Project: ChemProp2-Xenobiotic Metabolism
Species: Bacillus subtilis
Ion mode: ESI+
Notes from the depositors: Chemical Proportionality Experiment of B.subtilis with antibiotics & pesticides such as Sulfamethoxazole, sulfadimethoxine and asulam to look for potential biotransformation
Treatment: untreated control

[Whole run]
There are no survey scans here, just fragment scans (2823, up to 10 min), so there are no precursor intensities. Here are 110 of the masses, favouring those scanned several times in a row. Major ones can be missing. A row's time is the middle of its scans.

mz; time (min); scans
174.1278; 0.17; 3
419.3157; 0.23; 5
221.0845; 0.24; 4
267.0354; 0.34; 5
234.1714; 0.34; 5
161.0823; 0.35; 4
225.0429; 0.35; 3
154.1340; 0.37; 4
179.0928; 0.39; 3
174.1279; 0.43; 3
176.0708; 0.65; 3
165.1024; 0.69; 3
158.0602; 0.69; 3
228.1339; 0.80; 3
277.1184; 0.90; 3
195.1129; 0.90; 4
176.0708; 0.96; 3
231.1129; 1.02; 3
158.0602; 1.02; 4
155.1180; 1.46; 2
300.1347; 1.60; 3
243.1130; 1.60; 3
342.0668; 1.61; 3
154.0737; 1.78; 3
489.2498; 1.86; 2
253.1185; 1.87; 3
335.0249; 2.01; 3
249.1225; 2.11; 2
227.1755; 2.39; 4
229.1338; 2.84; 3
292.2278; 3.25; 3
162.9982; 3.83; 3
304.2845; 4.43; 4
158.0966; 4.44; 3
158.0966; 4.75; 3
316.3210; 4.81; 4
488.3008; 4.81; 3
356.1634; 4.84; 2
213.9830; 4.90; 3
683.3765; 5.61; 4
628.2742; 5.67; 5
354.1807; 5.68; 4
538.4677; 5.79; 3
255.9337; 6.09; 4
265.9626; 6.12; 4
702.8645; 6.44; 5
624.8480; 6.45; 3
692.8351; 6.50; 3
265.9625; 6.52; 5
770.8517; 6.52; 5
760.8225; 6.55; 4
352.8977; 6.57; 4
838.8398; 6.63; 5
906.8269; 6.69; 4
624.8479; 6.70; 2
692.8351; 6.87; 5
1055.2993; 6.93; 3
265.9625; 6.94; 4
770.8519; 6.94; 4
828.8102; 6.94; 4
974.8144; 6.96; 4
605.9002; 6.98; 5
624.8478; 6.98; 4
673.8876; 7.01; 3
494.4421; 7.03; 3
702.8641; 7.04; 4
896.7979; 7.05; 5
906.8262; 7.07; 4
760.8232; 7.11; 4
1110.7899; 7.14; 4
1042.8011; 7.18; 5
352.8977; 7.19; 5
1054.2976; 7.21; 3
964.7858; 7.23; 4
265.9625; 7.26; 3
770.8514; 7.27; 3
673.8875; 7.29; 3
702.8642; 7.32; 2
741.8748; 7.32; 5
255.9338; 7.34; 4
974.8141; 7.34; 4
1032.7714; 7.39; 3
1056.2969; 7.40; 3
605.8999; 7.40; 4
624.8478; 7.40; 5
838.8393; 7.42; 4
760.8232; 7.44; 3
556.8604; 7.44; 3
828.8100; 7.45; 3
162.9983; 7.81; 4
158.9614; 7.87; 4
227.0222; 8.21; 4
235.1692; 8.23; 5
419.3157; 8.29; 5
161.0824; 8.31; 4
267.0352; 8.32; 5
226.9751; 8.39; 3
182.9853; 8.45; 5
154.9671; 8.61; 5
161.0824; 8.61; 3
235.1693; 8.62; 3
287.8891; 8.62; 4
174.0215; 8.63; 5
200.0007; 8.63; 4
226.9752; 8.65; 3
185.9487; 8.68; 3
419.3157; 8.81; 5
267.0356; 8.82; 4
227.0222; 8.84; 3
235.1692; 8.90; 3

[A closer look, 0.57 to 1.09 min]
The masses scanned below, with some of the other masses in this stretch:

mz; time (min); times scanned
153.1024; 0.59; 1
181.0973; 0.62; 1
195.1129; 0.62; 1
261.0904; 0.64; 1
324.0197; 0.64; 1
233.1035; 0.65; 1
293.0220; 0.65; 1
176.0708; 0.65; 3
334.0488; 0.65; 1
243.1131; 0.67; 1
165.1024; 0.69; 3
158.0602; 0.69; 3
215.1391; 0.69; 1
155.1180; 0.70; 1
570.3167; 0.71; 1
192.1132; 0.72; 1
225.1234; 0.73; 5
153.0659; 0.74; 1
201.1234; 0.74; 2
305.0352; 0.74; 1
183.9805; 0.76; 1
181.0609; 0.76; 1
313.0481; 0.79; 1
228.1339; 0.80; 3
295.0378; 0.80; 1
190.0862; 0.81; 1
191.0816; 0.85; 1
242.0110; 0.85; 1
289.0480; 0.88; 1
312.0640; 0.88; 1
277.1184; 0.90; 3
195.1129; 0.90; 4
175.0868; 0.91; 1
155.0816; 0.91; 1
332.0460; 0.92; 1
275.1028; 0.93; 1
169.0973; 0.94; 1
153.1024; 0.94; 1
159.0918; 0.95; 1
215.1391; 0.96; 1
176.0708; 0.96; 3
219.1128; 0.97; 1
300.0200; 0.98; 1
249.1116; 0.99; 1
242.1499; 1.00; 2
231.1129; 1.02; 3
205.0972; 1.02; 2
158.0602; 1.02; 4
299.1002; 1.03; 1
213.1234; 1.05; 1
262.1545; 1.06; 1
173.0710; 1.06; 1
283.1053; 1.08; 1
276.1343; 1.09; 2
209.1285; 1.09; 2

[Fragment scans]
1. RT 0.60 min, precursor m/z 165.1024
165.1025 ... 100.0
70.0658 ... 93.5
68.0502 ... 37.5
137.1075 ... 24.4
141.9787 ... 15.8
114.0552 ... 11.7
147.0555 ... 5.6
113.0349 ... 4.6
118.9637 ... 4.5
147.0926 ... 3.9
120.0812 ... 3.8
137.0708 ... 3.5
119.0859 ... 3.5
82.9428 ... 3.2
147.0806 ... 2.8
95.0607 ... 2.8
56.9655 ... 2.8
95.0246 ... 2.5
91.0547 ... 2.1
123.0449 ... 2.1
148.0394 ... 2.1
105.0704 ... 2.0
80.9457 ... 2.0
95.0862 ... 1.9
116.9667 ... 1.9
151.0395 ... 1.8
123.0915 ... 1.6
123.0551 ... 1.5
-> The ion is C9H13N2O+. Possibly formed in the source.
Peak formulas, by exact mass:
- m/z 68.0502 C4H6N+ (C5H7NO lost)
- m/z 70.0658 C4H8N+ (C5H5NO lost)
- m/z 120.0812 C8H10N+ (CH3NO lost)
- m/z 137.1075 C8H13N2+ (CO lost)
- m/z 147.0926 C9H11N2+ (H2O lost)
- m/z 165.1025 C9H13N2O+ (precursor)

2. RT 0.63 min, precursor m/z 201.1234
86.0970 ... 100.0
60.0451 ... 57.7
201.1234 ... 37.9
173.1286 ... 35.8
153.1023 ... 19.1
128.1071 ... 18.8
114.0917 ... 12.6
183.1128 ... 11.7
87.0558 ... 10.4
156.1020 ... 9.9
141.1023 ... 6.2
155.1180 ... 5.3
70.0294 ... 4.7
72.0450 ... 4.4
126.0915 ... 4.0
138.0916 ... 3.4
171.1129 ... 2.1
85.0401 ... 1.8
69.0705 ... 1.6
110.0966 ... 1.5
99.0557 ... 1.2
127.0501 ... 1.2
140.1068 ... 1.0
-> Likely formula C9H16N2O3 ([M+H]+, ion C9H17N2O3+).
Peak formulas, by exact mass:
- m/z 60.0451 C2H6NO+
- m/z 70.0294 C3H4NO+
- m/z 72.0450 C3H6NO+
- m/z 86.0970 C5H12N+
- m/z 87.0558 C3H7N2O+
- m/z 114.0917 C6H12NO+ (C3H5NO2 lost)
- m/z 128.1071 C7H14NO+ (C2H3NO2 lost)
- m/z 141.1023 C7H13N2O+ (C2H4O2 lost)
- m/z 153.1023 C8H13N2O+ (CH4O2 lost)
- m/z 155.1180 C8H15N2O+ (CH2O2 lost)
- m/z 156.1020 C8H14NO2+ (CH3NO lost)
- m/z 173.1286 C8H17N2O2+ (CO lost)
- m/z 183.1128 C9H15N2O2+ (H2O lost)
- m/z 201.1234 C9H17N2O3+ (precursor)

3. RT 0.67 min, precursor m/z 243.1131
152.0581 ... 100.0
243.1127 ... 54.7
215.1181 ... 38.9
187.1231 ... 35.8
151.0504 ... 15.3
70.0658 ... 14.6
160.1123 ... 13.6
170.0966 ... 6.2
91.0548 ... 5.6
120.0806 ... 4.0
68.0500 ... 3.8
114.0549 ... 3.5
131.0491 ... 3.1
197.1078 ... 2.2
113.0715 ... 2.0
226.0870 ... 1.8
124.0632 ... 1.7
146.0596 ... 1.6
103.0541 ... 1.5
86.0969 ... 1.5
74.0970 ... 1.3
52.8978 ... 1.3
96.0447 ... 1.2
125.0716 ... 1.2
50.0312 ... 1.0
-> The ion is C14H15N2O2+.
Chance of each structure for C14H14N2O2 [M+H]+:
- cyclo(6,7-en-Pro-Phe), O=C1NC(Cc2ccccc2)C(=O)N2CCC=C12 (36%)
- none of these (64%)
Peak formulas, by exact mass:
- m/z 70.0658 C4H8N+
- m/z 91.0548 C7H7+
- m/z 120.0806 C8H10N+
- m/z 151.0504 C7H7N2O2+ (C7H8 lost)
- m/z 152.0581 C7H8N2O2+•
- m/z 160.1123 C11H14N+ (C3HNO2 lost)
- m/z 170.0966 C12H12N+ (C2H3NO2 lost)
- m/z 187.1231 C12H15N2+ (C2O2 lost)
- m/z 215.1181 C13H15N2O+ (CO lost)
- m/z 243.1127 C14H15N2O2+ (precursor)

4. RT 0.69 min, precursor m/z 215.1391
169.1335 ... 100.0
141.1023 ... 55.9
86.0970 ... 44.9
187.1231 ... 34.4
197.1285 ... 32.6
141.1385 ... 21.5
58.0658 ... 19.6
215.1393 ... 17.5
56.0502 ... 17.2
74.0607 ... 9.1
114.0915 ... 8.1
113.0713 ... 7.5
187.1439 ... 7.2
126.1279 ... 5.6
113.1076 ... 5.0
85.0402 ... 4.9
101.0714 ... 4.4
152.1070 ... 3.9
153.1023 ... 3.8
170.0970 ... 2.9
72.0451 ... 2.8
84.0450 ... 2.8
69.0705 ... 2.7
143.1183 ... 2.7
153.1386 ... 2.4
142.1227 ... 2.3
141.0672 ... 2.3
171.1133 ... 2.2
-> Likely formula C10H18N2O3 ([M+H]+, ion C10H19N2O3+).
Chance of each structure for C10H18N2O3 [M+H]+:
- CC(C)CC1NC(=O)C(C(C)O)NC1=O (16%)
- 3-butan-2-yl-6-(1-hydroxyethyl)piperazine-2,5-dione, CCC(C)C1NC(=O)C(C(C)O)NC1=O (in silico) (10%)
- none of these (74%)
Peak formulas, by exact mass:
- m/z 56.0502 C3H6N+
- m/z 58.0658 C3H8N+
- m/z 74.0607 C3H8NO+
- m/z 85.0402 C3H5N2O+
- m/z 86.0970 C5H12N+
- m/z 101.0714 C4H9N2O+
- m/z 113.0713 C5H9N2O+
- m/z 113.1076 C6H13N2+
- m/z 114.0915 C6H12NO+
- m/z 126.1279 C8H16N+ (C2H3NO3 lost)
- m/z 141.1023 C7H13N2O+ (C3H6O2 lost)
- m/z 141.1385 C8H17N2+ (C2H2O3 lost)
- m/z 169.1335 C9H17N2O+ (CH2O2 lost)
- m/z 187.1439 C9H19N2O2+ (CO lost)
- m/z 197.1285 C10H17N2O2+ (H2O lost)
- m/z 215.1393 C10H19N2O3+ (precursor)

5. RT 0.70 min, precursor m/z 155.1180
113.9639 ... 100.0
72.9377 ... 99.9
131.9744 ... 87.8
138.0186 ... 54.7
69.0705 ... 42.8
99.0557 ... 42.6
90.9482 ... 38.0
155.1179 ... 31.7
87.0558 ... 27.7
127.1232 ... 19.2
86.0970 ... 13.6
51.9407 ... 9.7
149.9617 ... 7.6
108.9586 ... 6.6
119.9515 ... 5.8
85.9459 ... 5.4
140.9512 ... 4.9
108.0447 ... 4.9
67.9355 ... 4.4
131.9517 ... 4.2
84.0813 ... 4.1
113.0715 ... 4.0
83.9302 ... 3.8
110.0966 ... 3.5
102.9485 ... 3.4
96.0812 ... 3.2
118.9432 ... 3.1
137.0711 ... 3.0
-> The ion is C8H15N2O+. This scan alone may not settle the call. Much of the strong signal is not assigned to this ion.

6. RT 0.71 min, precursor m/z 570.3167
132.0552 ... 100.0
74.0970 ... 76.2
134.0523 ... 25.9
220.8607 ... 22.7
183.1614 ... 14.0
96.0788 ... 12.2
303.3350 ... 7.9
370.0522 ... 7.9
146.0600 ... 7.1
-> Candidate ion formulas, none certain: C27H50NNaO8P+ 0.32. Fragments with one fitting formula: 146.0600 C9H8NO+, 74.0970 C4H12N+.

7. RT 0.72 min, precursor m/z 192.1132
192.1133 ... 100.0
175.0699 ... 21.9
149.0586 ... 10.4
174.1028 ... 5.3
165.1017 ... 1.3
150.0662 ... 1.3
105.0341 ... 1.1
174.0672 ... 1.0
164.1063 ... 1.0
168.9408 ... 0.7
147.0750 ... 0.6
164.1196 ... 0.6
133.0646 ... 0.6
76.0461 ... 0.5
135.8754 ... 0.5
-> The ion is C10H14N3O+. Another ion of the same compound would help confirm this.

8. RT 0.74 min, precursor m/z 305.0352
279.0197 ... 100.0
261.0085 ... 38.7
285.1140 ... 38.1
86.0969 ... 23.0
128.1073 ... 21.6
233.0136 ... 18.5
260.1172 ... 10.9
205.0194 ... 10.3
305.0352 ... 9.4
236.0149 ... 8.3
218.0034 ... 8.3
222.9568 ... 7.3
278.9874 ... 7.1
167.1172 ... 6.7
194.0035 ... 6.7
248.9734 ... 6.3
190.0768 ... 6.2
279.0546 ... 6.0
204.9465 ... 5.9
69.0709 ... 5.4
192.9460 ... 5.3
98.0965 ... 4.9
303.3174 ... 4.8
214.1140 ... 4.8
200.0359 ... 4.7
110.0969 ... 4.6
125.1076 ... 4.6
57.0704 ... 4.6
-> Fragments with one fitting formula: 86.0969 C5H12N+.

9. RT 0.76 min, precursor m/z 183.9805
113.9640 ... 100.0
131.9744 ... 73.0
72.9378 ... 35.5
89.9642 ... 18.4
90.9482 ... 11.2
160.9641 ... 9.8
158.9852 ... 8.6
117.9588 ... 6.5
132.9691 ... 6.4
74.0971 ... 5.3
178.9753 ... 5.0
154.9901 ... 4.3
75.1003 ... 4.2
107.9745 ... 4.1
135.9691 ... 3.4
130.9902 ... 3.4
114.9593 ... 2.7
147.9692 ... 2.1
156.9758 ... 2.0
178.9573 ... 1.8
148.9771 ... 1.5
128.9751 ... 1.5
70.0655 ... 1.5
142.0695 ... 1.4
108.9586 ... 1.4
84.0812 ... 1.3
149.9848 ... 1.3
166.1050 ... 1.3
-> Reads as inorganic or metal-containing ion.

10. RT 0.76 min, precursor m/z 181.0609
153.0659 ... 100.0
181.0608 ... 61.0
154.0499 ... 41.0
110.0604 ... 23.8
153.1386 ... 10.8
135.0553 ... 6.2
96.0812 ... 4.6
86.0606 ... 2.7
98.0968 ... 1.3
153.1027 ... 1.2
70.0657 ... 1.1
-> The ion is C8H9N2O3+.
Peak formulas, by exact mass:
- m/z 110.0604 C6H8NO+ (C2HNO2 lost)
- m/z 135.0553 C7H7N2O+ (CH2O2 lost)
- m/z 153.0659 C7H9N2O2+ (CO lost)
- m/z 154.0499 C7H8NO3+ (HCN lost)
- m/z 181.0608 C8H9N2O3+ (precursor)

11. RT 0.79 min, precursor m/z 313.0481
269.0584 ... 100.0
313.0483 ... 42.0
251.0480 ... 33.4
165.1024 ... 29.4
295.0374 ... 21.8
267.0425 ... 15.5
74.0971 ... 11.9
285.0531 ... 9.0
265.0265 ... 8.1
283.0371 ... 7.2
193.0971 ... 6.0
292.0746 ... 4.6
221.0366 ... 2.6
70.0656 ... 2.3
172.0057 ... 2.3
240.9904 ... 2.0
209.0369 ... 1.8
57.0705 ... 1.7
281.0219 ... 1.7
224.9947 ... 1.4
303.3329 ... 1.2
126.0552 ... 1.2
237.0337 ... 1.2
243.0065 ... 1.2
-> Mass differences fit H2O to 295.0374, CO2 to 269.0584, CH2O2 to 267.0425.

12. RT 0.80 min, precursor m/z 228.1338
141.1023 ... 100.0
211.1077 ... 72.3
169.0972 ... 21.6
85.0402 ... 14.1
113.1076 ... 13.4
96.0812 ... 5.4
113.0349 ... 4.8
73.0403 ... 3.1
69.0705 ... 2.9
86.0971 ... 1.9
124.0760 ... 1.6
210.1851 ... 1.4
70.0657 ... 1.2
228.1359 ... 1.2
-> Likely formula C10H17N3O3 ([M+H]+, ion C10H18N3O3+).
Chance of each structure for C10H17N3O3 [M+H]+:
- Cordycedipeptide A, CCC(C)C1NC(=O)C(CC(N)=O)NC1=O (39%)
- CC(C)CC1NC(=O)C(CC(N)=O)NC1=O (20%)
- none of these (41%)
Peak formulas, by exact mass:
- m/z 85.0402 C3H5N2O+
- m/z 96.0812 C6H10N+
- m/z 113.0349 C4H5N2O2+
- m/z 113.1076 C6H13N2+
- m/z 141.1023 C7H13N2O+ (C3H5NO2 lost)
- m/z 169.0972 C8H13N2O2+ (C2H5NO lost)
- m/z 211.1077 C10H15N2O3+ (NH3 lost)
- m/z 228.1359 C10H18N3O3+ (precursor)

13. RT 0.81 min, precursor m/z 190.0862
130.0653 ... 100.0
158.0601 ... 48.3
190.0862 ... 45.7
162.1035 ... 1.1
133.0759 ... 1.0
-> Likely formula C11H11NO2 ([M+H]+, ion C11H12NO2+).
Chance of each structure for C11H11NO2 [M+H]+:
- methyl 1-methyl-1H-indole-3-carboxylate, COC(=O)c1cn(C)c2ccccc12 (6%)
- 5-(methoxymethyl)quinolin-8-ol, COCc1ccc(O)c2ncccc12 (4%)
- none of these (90%)
Peak formulas, by exact mass:
- m/z 130.0653 C9H8N+ (C2H4O2 lost)
- m/z 158.0601 C10H8NO+ (CH4O lost)
- m/z 190.0862 C11H12NO2+ (precursor)

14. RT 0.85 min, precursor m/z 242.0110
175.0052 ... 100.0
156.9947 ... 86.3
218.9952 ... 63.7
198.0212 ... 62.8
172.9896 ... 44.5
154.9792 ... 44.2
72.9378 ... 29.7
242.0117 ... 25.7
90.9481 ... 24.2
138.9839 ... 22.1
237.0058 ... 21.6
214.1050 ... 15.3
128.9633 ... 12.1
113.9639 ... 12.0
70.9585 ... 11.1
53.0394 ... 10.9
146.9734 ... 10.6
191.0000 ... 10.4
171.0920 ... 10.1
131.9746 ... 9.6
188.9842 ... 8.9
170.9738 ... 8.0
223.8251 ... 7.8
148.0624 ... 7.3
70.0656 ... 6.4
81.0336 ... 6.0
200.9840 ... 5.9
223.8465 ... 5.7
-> Reads as iron adduct ion (FeC8H12NO4+).

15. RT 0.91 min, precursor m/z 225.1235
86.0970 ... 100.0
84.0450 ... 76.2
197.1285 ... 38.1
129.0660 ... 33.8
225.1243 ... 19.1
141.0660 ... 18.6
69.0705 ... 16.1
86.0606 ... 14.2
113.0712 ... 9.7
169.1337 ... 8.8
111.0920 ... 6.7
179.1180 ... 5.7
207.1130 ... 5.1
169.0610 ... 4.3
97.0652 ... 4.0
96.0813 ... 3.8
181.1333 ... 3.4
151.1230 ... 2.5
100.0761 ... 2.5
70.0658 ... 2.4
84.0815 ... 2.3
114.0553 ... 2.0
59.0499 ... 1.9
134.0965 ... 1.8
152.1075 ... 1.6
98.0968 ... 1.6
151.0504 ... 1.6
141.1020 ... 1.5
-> The ion is C11H17N2O3+.
Peak formulas, by exact mass:
- m/z 69.0705 C5H9+
- m/z 84.0450 C4H6NO+
- m/z 86.0606 C4H8NO+
- m/z 86.0970 C5H12N+
- m/z 111.0920 C6H11N2+
- m/z 113.0712 C5H9N2O+
- m/z 129.0660 C5H9N2O2+ (C6H8O lost)
- m/z 141.0660 C6H9N2O2+ (C5H8O lost)
- m/z 169.0610 C7H9N2O3+ (C4H8 lost)
- m/z 169.1337 C9H17N2O+ (C2O2 lost)
- m/z 179.1180 C10H15N2O+ (CH2O2 lost)
- m/z 197.1285 C10H17N2O2+ (CO lost)
- m/z 207.1130 C11H15N2O2+ (H2O lost)
- m/z 225.1243 C11H17N2O3+ (precursor)

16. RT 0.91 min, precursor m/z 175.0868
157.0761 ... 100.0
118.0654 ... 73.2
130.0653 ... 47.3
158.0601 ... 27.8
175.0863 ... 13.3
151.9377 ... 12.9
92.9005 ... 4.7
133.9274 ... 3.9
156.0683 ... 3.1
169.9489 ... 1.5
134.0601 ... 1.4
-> Likely formula C10H10N2O ([M+H]+, ion C10H11N2O+).
Chance of each structure for C10H10N2O [M+H]+:
- 2-amino-1-(1H-indol-3-yl)ethanone, NCC(=O)c1c[nH]c2ccccc12 (18%)
- none of these (82%)
Peak formulas, by exact mass:
- m/z 118.0654 C8H8N+ (C2H3NO lost)
- m/z 130.0653 C9H8N+ (CH3NO lost)
- m/z 157.0761 C10H9N2+ (H2O lost)
- m/z 158.0601 C10H8NO+ (NH3 lost)
- m/z 175.0863 C10H11N2O+ (precursor)

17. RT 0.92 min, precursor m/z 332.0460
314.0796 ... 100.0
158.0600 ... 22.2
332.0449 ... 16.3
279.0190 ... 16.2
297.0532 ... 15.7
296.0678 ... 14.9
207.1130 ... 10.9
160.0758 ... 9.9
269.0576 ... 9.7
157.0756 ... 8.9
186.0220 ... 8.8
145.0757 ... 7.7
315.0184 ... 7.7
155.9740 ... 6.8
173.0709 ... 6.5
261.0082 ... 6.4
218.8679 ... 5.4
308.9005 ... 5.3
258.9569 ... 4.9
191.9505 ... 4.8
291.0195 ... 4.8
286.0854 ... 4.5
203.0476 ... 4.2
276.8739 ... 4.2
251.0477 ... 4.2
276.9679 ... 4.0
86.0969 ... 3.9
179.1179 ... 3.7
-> Reads as iron adduct ion (FeC14H16N2O4+).

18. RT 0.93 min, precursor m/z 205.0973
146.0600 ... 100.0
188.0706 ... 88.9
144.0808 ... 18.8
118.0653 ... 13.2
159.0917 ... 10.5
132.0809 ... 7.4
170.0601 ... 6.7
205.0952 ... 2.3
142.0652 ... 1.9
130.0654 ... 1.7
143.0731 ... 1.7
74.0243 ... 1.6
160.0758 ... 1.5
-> C11H12N2O2, seen as [M+H]+. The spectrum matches Tryptophan, NC(Cc1c[nH]c2ccccc12)C(=O)O (MSI level 2). The spectrum does not separate it from O=C(O)CNCc1c[nH]c2ccccc12.
Peak formulas, by exact mass:
- m/z 74.0243 C2H4NO2+
- m/z 118.0653 C8H8N+ (C3H5NO2 lost)
- m/z 130.0654 C9H8N+ (C2H5NO2 lost)
- m/z 132.0809 C9H10N+ (C2H3NO2 lost)
- m/z 142.0652 C10H8N+ (CH5NO2 lost)
- m/z 144.0808 C10H10N+ (CH3NO2 lost)
- m/z 146.0600 C9H8NO+ (C2H5NO lost)
- m/z 159.0917 C10H11N2+ (CH2O2 lost)
- m/z 160.0758 C10H10NO+ (CH3NO lost)
- m/z 170.0601 C11H8NO+ (H2O + NH3 lost)
- m/z 188.0706 C11H10NO2+ (NH3 lost)
- m/z 205.0952 C11H13N2O2+ (precursor)

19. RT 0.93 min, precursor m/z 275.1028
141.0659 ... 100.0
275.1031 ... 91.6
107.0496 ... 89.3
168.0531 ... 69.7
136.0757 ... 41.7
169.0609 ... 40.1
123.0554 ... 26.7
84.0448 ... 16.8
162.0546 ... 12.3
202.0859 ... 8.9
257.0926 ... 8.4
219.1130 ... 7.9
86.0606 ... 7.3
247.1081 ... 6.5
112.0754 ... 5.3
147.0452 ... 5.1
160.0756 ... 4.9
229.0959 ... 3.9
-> Likely formula C14H14N2O4 ([M+H]+, ion C14H15N2O4+). Class: Carboxylic acids and derivatives.
Chance of each structure for C14H14N2O4 [M+H]+:
- O=C1NC(Cc2ccc(O)cc2)C(=O)N2CC(O)C=C12 (in silico) (15%)
- none of these (85%)
Peak formulas, by exact mass:
- m/z 84.0448 C4H6NO+
- m/z 86.0606 C4H8NO+
- m/z 107.0496 C7H7O+
- m/z 112.0754 C6H10NO+
- m/z 123.0554 C6H7N2O+
- m/z 136.0757 C8H10NO+
- m/z 141.0659 C6H9N2O2+
- m/z 147.0452 C9H7O2+
- m/z 160.0756 C10H10NO+
- m/z 162.0546 C9H8NO2+
- m/z 168.0531 C7H8N2O3+•
- m/z 169.0609 C7H9N2O3+
- m/z 202.0859 C12H12NO2+ (C2H3NO2 lost)
- m/z 219.1130 C12H15N2O2+ (C2O2 lost)
- m/z 247.1081 C13H15N2O3+ (CO lost)
- m/z 257.0926 C14H13N2O3+ (H2O lost)
- m/z 275.1031 C14H15N2O4+ (precursor)

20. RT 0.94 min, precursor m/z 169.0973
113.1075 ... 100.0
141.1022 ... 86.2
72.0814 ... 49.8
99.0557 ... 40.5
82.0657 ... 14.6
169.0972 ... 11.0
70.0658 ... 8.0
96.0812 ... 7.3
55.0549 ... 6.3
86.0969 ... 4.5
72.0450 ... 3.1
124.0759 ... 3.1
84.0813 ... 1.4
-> The ion is C8H13N2O2+. Possibly formed in the source.
Peak formulas, by exact mass:
- m/z 55.0549 C4H7+
- m/z 70.0658 C4H8N+ (C4H5NO2 lost)
- m/z 72.0814 C4H10N+ (C4H3NO2 lost)
- m/z 82.0657 C5H8N+ (C3H5NO2 lost)
- m/z 86.0969 C5H12N+ (C3HNO2 lost)
- m/z 96.0812 C6H10N+ (C2H3NO2 lost)
- m/z 99.0557 C4H7N2O+ (C4H6O lost)
- m/z 113.1075 C6H13N2+ (C2O2 lost)
- m/z 141.1022 C7H13N2O+ (CO lost)
- m/z 169.0972 C8H13N2O2+ (precursor)

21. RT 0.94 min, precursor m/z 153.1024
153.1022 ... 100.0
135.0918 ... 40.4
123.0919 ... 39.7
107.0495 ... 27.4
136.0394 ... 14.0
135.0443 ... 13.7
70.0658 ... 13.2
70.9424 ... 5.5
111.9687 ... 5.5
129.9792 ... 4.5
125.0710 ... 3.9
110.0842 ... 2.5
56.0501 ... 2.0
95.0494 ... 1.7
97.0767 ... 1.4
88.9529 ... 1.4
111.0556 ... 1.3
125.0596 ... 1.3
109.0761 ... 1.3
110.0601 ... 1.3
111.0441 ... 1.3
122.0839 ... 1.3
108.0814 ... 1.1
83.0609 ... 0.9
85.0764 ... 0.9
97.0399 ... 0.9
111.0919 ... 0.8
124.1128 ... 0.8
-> The ion is C8H13N2O+.
Peak formulas, by exact mass:
- m/z 56.0501 C3H6N+ (C5H7NO lost)
- m/z 70.0658 C4H8N+ (C4H5NO lost)
- m/z 95.0494 C6H7O+ (C2H6N2 lost)
- m/z 107.0495 C7H7O+ (CH6N2 lost)
- m/z 123.0919 C7H11N2+ (CH2O lost)
- m/z 125.0710 C6H9N2O+ (C2H4 lost)
- m/z 135.0918 C8H11N2+ (H2O lost)
- m/z 153.1022 C8H13N2O+ (precursor)

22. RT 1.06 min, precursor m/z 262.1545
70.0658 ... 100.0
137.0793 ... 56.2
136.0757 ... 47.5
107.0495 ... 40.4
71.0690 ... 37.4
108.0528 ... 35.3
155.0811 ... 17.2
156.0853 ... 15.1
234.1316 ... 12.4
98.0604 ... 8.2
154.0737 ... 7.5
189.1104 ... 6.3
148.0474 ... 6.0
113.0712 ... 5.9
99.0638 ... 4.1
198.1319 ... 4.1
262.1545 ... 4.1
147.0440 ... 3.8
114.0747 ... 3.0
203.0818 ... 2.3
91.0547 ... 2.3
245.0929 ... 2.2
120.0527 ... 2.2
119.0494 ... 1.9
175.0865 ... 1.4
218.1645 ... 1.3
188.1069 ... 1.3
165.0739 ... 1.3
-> Fragments with one fitting formula: 136.0757 C8H10NO+, 113.0712 C5H9N2O+, 107.0495 C7H7O+, 98.0604 C5H8NO+.

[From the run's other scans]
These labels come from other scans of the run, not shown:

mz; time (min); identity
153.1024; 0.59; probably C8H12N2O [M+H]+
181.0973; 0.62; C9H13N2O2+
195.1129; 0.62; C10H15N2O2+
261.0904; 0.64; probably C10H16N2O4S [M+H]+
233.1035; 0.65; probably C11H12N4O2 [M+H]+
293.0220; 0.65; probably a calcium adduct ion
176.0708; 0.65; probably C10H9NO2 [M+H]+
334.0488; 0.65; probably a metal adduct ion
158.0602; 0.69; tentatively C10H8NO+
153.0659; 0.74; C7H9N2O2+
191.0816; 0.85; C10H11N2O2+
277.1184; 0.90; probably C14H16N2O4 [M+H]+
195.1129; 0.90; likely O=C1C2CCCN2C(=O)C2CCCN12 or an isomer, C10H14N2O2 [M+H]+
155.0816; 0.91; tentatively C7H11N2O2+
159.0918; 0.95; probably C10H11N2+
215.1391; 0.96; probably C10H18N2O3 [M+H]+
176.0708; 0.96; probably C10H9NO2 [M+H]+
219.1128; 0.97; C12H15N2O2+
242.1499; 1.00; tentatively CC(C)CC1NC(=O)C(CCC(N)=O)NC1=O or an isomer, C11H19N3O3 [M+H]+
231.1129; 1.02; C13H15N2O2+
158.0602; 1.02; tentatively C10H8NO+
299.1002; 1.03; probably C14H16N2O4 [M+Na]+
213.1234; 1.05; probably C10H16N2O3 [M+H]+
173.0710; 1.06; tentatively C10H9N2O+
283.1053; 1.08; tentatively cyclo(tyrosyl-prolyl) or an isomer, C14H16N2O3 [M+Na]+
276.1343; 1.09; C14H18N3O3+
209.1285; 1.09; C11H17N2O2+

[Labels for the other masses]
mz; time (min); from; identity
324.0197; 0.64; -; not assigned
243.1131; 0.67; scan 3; C14H15N2O2+
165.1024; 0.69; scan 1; C9H13N2O+
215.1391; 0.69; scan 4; probably C10H18N2O3 [M+H]+
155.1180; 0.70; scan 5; probably C8H15N2O+ (the spectrum may be mixed)
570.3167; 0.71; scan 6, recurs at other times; not assigned (perhaps background, or a peak's tail)
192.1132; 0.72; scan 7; probably C10H14N3O+
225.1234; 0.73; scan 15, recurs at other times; C11H17N2O3+ (perhaps background, or a peak's tail)
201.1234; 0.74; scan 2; probably C9H16N2O3 [M+H]+
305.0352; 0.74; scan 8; not assigned
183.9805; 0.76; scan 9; probably an inorganic or metal-containing ion
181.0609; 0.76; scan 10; C8H9N2O3+
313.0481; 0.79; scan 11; not assigned
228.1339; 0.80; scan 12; probably C10H17N3O3 [M+H]+
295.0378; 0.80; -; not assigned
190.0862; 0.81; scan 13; probably C11H11NO2 [M+H]+
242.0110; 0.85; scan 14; probably an iron adduct ion
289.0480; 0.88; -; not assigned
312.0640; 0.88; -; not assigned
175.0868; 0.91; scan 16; probably C10H10N2O [M+H]+
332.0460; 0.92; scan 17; probably an iron adduct ion
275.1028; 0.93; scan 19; probably C14H14N2O4 [M+H]+
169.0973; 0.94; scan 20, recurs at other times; C8H13N2O2+ (perhaps background, or a peak's tail)
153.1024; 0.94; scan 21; C8H13N2O+
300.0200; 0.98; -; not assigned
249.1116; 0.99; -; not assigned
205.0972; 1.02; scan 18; putatively Tryptophan or an isomer, C11H12N2O2 [M+H]+
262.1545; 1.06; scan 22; not assigned